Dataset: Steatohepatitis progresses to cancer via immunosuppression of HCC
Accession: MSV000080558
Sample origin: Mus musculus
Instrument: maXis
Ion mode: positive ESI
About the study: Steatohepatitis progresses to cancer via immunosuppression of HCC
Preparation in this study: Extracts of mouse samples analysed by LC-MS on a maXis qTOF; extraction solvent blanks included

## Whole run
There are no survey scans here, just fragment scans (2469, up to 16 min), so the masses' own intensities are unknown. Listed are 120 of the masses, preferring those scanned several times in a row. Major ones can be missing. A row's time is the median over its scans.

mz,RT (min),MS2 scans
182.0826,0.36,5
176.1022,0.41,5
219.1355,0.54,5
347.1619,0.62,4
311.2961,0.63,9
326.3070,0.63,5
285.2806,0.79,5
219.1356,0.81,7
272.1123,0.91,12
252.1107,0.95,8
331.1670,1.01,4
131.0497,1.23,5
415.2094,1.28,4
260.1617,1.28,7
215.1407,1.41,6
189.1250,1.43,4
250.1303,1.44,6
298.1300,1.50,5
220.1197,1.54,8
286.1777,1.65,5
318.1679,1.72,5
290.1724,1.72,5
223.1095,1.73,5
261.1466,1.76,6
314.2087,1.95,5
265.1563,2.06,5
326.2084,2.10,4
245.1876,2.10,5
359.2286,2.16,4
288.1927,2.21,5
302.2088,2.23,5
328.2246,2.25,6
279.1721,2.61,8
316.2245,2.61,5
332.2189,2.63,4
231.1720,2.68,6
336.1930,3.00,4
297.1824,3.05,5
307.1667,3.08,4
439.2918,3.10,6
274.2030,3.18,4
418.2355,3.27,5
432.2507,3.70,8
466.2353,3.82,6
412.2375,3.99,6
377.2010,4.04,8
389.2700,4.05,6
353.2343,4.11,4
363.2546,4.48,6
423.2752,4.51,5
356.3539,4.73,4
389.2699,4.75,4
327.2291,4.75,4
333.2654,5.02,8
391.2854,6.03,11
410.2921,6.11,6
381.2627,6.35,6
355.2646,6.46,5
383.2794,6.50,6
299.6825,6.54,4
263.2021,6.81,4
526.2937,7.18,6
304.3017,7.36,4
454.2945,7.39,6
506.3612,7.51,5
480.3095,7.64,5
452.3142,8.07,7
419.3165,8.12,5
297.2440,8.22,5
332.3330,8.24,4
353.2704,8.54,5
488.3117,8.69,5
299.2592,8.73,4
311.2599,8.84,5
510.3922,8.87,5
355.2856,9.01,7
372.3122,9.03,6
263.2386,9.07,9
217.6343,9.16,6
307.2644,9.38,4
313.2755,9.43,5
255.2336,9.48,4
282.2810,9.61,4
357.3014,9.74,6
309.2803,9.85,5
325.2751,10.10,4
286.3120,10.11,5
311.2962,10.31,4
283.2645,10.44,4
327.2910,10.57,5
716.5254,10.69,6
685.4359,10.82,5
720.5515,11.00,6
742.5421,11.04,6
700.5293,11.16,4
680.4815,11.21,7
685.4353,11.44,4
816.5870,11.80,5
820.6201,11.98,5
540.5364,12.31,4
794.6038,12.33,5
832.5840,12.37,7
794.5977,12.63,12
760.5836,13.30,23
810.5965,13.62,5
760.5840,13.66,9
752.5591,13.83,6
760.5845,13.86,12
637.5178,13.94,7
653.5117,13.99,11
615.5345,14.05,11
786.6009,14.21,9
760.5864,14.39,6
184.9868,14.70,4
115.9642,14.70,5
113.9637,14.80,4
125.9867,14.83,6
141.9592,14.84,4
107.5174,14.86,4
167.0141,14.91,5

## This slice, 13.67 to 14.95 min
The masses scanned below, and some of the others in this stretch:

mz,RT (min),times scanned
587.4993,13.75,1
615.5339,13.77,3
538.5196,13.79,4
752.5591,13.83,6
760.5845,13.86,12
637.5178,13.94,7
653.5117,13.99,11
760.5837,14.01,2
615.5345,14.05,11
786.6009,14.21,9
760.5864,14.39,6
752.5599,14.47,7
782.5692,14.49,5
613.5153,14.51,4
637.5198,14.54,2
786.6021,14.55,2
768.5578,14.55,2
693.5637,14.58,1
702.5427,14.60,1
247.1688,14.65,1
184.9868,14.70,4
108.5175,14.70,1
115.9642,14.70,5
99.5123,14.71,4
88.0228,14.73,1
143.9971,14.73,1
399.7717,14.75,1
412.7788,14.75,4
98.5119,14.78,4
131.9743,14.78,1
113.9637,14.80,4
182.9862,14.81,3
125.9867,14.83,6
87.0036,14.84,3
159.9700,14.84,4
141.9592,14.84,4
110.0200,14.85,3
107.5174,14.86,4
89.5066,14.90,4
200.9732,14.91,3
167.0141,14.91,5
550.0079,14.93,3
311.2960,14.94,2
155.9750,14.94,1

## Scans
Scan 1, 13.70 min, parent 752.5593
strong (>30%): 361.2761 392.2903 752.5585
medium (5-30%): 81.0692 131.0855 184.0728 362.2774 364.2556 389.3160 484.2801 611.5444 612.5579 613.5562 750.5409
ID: The ion is C43H79NO7P+.
Assigned peaks: 752.5585 C43H79NO7P+ precursor; 613.5562 C41H73O3+; 611.5444 C41H71O3+; 484.2801 C25H43NO6P+; 392.2903 C20H43NO4P+; 389.3160 C22H46O3P+; 361.2761 C23H37O3+; 184.0728 C5H15NO4P+; 131.0855 C10H11+; 81.0692 C6H9+

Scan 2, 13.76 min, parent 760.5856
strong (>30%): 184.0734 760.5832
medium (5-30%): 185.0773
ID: phosphatidylcholine; PC 34:1; C42H82NO8P; [M+H]+.
Assigned peaks: 760.5832 C42H83NO8P+ precursor; 184.0734 C5H15NO4P+

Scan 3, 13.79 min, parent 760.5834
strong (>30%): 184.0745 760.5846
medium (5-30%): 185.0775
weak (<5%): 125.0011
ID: phosphatidylcholine; PC 34:1; C42H82NO8P; [M+H]+.
Assigned peaks: 760.5846 C42H83NO8P+ precursor; 125.0011 C2H6O4P+

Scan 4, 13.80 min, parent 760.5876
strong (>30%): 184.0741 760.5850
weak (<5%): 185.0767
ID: Fragments are those of a phosphatidylcholine. Mass fits PC 34:1, C42H82NO8P, as [M+H]+.
Assigned peaks: 760.5850 C42H83NO8P+ precursor; 184.0741 C5H15NO4P+

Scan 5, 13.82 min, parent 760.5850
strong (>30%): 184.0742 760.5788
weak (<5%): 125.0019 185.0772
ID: Lipid: PC 34:1 (C42H82NO8P, [M+H]+).

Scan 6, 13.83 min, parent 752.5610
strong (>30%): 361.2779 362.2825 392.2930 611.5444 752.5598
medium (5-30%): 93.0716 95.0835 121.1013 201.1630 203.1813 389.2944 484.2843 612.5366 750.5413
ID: The ion is C43H79NO7P+. Likely class: Glycerophospholipids.
Assigned peaks: 752.5598 C43H79NO7P+ precursor; 612.5366 C40H70NO3+; 611.5444 C41H71O3+; 484.2843 C25H43NO6P+; 203.1813 C15H23+; 201.1630 C15H21+; 121.1013 C9H13+; 93.0716 C7H9+

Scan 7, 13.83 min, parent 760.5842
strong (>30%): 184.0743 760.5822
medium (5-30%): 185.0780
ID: Level 3: PC 34:1 | C42H82NO8P | [M+H]+. Sum composition; the individual chains are not resolved.

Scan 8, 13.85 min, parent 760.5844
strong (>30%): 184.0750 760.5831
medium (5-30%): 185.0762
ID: C42H83NO8P+; most likely C42H82NO8P as [M+H]+. No structure assigned. Likely class: Glycerophospholipids.

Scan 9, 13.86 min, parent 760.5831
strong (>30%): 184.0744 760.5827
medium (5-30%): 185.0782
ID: PC 34:1, C42H82NO8P, [M+H]+; phosphatidylcholine by its class-specific fragments. Only the total of carbons and double bonds is known.

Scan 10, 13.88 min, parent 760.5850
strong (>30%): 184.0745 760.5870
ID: C42H83NO8P+; most likely C42H82NO8P as [M+H]+. No structure assigned. Likely class: Glycerophospholipids.

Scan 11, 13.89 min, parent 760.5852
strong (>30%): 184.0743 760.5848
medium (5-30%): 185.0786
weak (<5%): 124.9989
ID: C42H83NO8P+; most likely C42H82NO8P as [M+H]+. No structure assigned. Likely class: Glycerophospholipids.
Assigned peaks: 760.5848 C42H83NO8P+ precursor; 124.9989 C2H6O4P+

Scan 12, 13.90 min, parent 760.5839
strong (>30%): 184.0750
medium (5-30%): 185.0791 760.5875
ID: Fragments are those of a phosphatidylcholine. Mass fits PC 34:1, C42H82NO8P, as [M+H]+.

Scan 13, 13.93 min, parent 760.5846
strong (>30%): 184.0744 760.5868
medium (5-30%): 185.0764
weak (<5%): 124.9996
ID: Fragments are those of a phosphatidylcholine. Mass fits PC 34:1, C42H82NO8P, as [M+H]+.
Assigned peaks: 760.5868 C42H83NO8P+ precursor; 124.9996 C2H6O4P+

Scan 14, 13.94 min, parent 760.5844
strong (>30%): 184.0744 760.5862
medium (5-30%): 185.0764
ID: phosphatidylcholine; PC 34:1; C42H82NO8P; [M+H]+.

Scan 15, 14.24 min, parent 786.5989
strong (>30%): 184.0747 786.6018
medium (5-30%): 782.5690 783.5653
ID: The ion is C44H85NO8P+. Likely class: Glycerophospholipids.

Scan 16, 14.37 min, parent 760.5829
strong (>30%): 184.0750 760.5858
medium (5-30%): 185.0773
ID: [M+H]+ of PC 34:1, C42H82NO8P (rule-based lipid annotation).

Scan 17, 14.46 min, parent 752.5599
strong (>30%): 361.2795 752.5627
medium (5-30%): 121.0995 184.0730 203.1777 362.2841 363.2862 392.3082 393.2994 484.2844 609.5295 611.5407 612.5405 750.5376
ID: Tentative composition C43H79NO7P+. Likely class: Glycerophospholipids.
Assigned peaks: 752.5627 C43H79NO7P+ precursor; 611.5407 C41H71O3+; 609.5295 C41H69O3+; 484.2844 C25H43NO6P+; 393.2994 C24H41O4+; 184.0730 C5H15NO4P+

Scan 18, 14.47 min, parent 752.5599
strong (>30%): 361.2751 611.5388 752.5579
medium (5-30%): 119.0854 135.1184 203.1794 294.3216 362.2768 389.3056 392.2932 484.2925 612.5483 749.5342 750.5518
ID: Likely the lipid PE O-38:5 (C43H78NO7P, [M+H]+).
Assigned peaks: 612.5483 C37H75NO3P+; 611.5388 C41H71O3+; 389.3056 C25H41O3+; 361.2751 C23H37O3+; 203.1794 C15H23+; 135.1184 C10H15+; 119.0854 C9H11+

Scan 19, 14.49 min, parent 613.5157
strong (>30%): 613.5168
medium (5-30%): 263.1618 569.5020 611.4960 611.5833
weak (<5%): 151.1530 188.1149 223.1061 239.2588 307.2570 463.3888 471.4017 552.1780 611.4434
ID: Tentative composition C40H69O4+. A better scan would help confirm this.

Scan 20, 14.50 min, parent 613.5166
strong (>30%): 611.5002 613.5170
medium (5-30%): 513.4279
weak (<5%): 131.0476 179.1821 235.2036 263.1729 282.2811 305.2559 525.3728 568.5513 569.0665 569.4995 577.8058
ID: Tentative composition C40H69O4+. A better scan would help confirm this.

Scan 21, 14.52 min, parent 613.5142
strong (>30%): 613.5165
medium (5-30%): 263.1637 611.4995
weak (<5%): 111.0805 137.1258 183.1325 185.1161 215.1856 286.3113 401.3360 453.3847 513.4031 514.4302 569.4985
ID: Tentative composition C40H69O4+. A better scan would help confirm this.

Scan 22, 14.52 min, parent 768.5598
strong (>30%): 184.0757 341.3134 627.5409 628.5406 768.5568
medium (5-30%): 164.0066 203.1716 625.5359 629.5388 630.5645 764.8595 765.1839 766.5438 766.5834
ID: Tentative composition C43H79NO8P+. Likely class: Glycerophospholipids.
Assigned peaks: 768.5568 C43H79NO8P+ precursor; 628.5406 C37H75NO4P+; 627.5409 C41H71O4+; 184.0757 C12H10NO+

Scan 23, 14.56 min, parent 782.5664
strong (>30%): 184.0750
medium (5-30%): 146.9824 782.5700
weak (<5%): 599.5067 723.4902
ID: The ion is C42H82NNaO8P+. Likely class: Glycerophospholipids.
Assigned peaks: 782.5700 C42H82NNaO8P+ precursor; 723.4902 C39H73NaO8P+ (loss of C3H9N); 146.9824 C2H5NaO4P+

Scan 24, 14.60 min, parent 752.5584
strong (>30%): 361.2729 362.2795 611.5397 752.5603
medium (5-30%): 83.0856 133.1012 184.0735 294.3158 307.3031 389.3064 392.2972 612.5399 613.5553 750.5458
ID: The ion is C43H79NO7P+. Likely class: Glycerophospholipids.
Assigned peaks: 752.5603 C43H79NO7P+ precursor; 613.5553 C41H73O3+; 612.5399 C40H70NO3+; 611.5397 C41H71O3+; 389.3064 C25H41O3+; 362.2795 C19H41NO3P+; 361.2729 C23H37O3+; 307.3031 C21H39O+; 294.3158 C20H40N+; 184.0735 C5H15NO4P+; 133.1012 C10H13+; 83.0856 C6H11+

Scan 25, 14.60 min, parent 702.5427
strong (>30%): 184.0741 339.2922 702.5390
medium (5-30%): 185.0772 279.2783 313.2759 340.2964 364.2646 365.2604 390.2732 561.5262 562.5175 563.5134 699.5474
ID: The ion is C39H77NO7P+. Likely class: Glycerophospholipids.
Assigned peaks: 702.5390 C39H77NO7P+ precursor; 563.5134 C33H72O4P+; 561.5262 C37H69O3+; 339.2922 C21H39O3+; 313.2759 C19H37O3+; 184.0741 C5H15NO4P+

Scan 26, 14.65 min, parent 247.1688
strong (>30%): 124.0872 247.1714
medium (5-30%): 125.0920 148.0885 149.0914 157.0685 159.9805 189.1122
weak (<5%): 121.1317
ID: The ion is C12H19N6+.
Assigned peaks: 189.1122 C10H13N4+ (loss of C2H6N2); 148.0885 C8H10N3+ (loss of C4H9N3); 124.0872 C6H10N3+

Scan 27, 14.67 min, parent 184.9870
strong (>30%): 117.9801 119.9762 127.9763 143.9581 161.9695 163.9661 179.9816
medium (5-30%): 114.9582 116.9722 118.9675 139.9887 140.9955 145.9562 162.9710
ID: Likely inorganic or metal-containing ion.

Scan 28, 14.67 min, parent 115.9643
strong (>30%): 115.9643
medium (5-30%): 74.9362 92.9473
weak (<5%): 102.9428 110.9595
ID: Likely inorganic or metal-containing ion.

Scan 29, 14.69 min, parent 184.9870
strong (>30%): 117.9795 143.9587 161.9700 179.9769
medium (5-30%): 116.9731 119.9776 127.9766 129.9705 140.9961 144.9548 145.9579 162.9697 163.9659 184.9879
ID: Likely inorganic or metal-containing ion.

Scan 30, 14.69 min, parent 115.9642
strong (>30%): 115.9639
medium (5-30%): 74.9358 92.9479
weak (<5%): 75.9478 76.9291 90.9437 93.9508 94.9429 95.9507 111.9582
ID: Likely inorganic or metal-containing ion. A better scan would help confirm this.

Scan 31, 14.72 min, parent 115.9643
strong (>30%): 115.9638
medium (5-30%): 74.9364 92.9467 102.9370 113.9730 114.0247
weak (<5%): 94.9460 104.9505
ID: Likely inorganic or metal-containing ion. A better scan would help confirm this.

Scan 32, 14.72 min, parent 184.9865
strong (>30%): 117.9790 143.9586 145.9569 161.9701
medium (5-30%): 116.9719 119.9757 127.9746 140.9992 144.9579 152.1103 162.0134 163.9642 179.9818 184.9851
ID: Likely inorganic or metal-containing ion.

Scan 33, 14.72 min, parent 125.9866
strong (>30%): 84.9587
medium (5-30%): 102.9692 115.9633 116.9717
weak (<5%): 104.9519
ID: Likely inorganic or metal-containing ion.

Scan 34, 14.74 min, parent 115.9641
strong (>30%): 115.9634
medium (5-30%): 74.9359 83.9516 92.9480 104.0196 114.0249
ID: Likely inorganic or metal-containing ion. A better scan would help confirm this.

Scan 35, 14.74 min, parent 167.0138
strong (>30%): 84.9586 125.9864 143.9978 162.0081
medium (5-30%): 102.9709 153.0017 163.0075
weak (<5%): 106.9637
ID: Likely manganese adduct ion: MnC6H10NO+.

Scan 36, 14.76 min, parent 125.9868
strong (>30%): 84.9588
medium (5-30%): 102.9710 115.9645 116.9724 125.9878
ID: Likely inorganic or metal-containing ion.

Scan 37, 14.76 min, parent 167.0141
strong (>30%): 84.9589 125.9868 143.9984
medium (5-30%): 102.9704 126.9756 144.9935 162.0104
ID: Likely manganese adduct ion: MnC6H10NO+.

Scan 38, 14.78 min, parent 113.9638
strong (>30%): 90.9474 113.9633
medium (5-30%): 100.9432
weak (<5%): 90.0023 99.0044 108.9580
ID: Likely inorganic or metal-containing ion.

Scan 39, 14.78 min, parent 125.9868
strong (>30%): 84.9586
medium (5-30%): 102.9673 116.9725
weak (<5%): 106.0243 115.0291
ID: Likely inorganic or metal-containing ion.

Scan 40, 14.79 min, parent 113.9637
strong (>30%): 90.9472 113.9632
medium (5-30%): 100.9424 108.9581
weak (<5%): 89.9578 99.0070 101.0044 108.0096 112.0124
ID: Likely inorganic or metal-containing ion.

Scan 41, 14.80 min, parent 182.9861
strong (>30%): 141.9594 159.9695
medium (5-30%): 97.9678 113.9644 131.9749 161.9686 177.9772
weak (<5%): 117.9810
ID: Likely inorganic or metal-containing ion.

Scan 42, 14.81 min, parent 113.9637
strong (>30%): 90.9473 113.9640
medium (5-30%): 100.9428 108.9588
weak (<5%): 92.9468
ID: Likely inorganic or metal-containing ion.

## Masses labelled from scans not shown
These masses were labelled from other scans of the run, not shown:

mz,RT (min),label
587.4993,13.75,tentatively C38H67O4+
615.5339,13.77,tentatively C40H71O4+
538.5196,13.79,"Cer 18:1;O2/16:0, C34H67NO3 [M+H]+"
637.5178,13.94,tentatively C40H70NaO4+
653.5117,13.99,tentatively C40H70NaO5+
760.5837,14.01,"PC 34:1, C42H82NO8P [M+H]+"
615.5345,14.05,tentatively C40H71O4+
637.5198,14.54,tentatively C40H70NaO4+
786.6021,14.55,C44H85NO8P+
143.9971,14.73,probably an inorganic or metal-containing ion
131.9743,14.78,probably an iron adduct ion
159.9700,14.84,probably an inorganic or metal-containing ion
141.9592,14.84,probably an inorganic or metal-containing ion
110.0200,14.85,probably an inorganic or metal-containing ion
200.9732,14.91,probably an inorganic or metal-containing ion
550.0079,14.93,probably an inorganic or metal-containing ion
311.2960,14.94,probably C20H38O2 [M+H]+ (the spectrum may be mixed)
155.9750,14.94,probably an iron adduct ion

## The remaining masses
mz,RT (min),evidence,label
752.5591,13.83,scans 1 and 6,C43H79NO7P+
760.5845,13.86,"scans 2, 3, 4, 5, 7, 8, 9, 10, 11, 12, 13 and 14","PC 34:1, C42H82NO8P [M+H]+"
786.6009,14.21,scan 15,C44H85NO8P+
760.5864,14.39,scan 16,"PC 34:1, C42H82NO8P [M+H]+"
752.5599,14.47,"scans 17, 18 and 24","likely PE O-38:5, C43H78NO7P [M+H]+"
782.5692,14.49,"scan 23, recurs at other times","C42H82NNaO8P+ (perhaps background, or a peak's tail)"
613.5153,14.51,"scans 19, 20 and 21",tentatively C40H69O4+
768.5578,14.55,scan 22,tentatively C43H79NO8P+
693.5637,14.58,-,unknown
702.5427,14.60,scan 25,C39H77NO7P+
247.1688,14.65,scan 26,C12H19N6+
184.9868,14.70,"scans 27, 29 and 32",probably an inorganic or metal-containing ion
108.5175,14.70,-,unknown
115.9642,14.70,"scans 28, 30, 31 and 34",probably an inorganic or metal-containing ion
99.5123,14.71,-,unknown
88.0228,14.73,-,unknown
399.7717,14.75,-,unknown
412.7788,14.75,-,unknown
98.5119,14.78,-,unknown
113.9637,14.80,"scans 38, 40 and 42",probably an inorganic or metal-containing ion
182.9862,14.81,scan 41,probably an inorganic or metal-containing ion
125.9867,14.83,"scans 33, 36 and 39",probably an inorganic or metal-containing ion
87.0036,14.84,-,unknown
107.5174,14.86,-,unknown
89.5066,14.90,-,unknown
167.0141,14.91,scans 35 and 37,probably a manganese adduct ion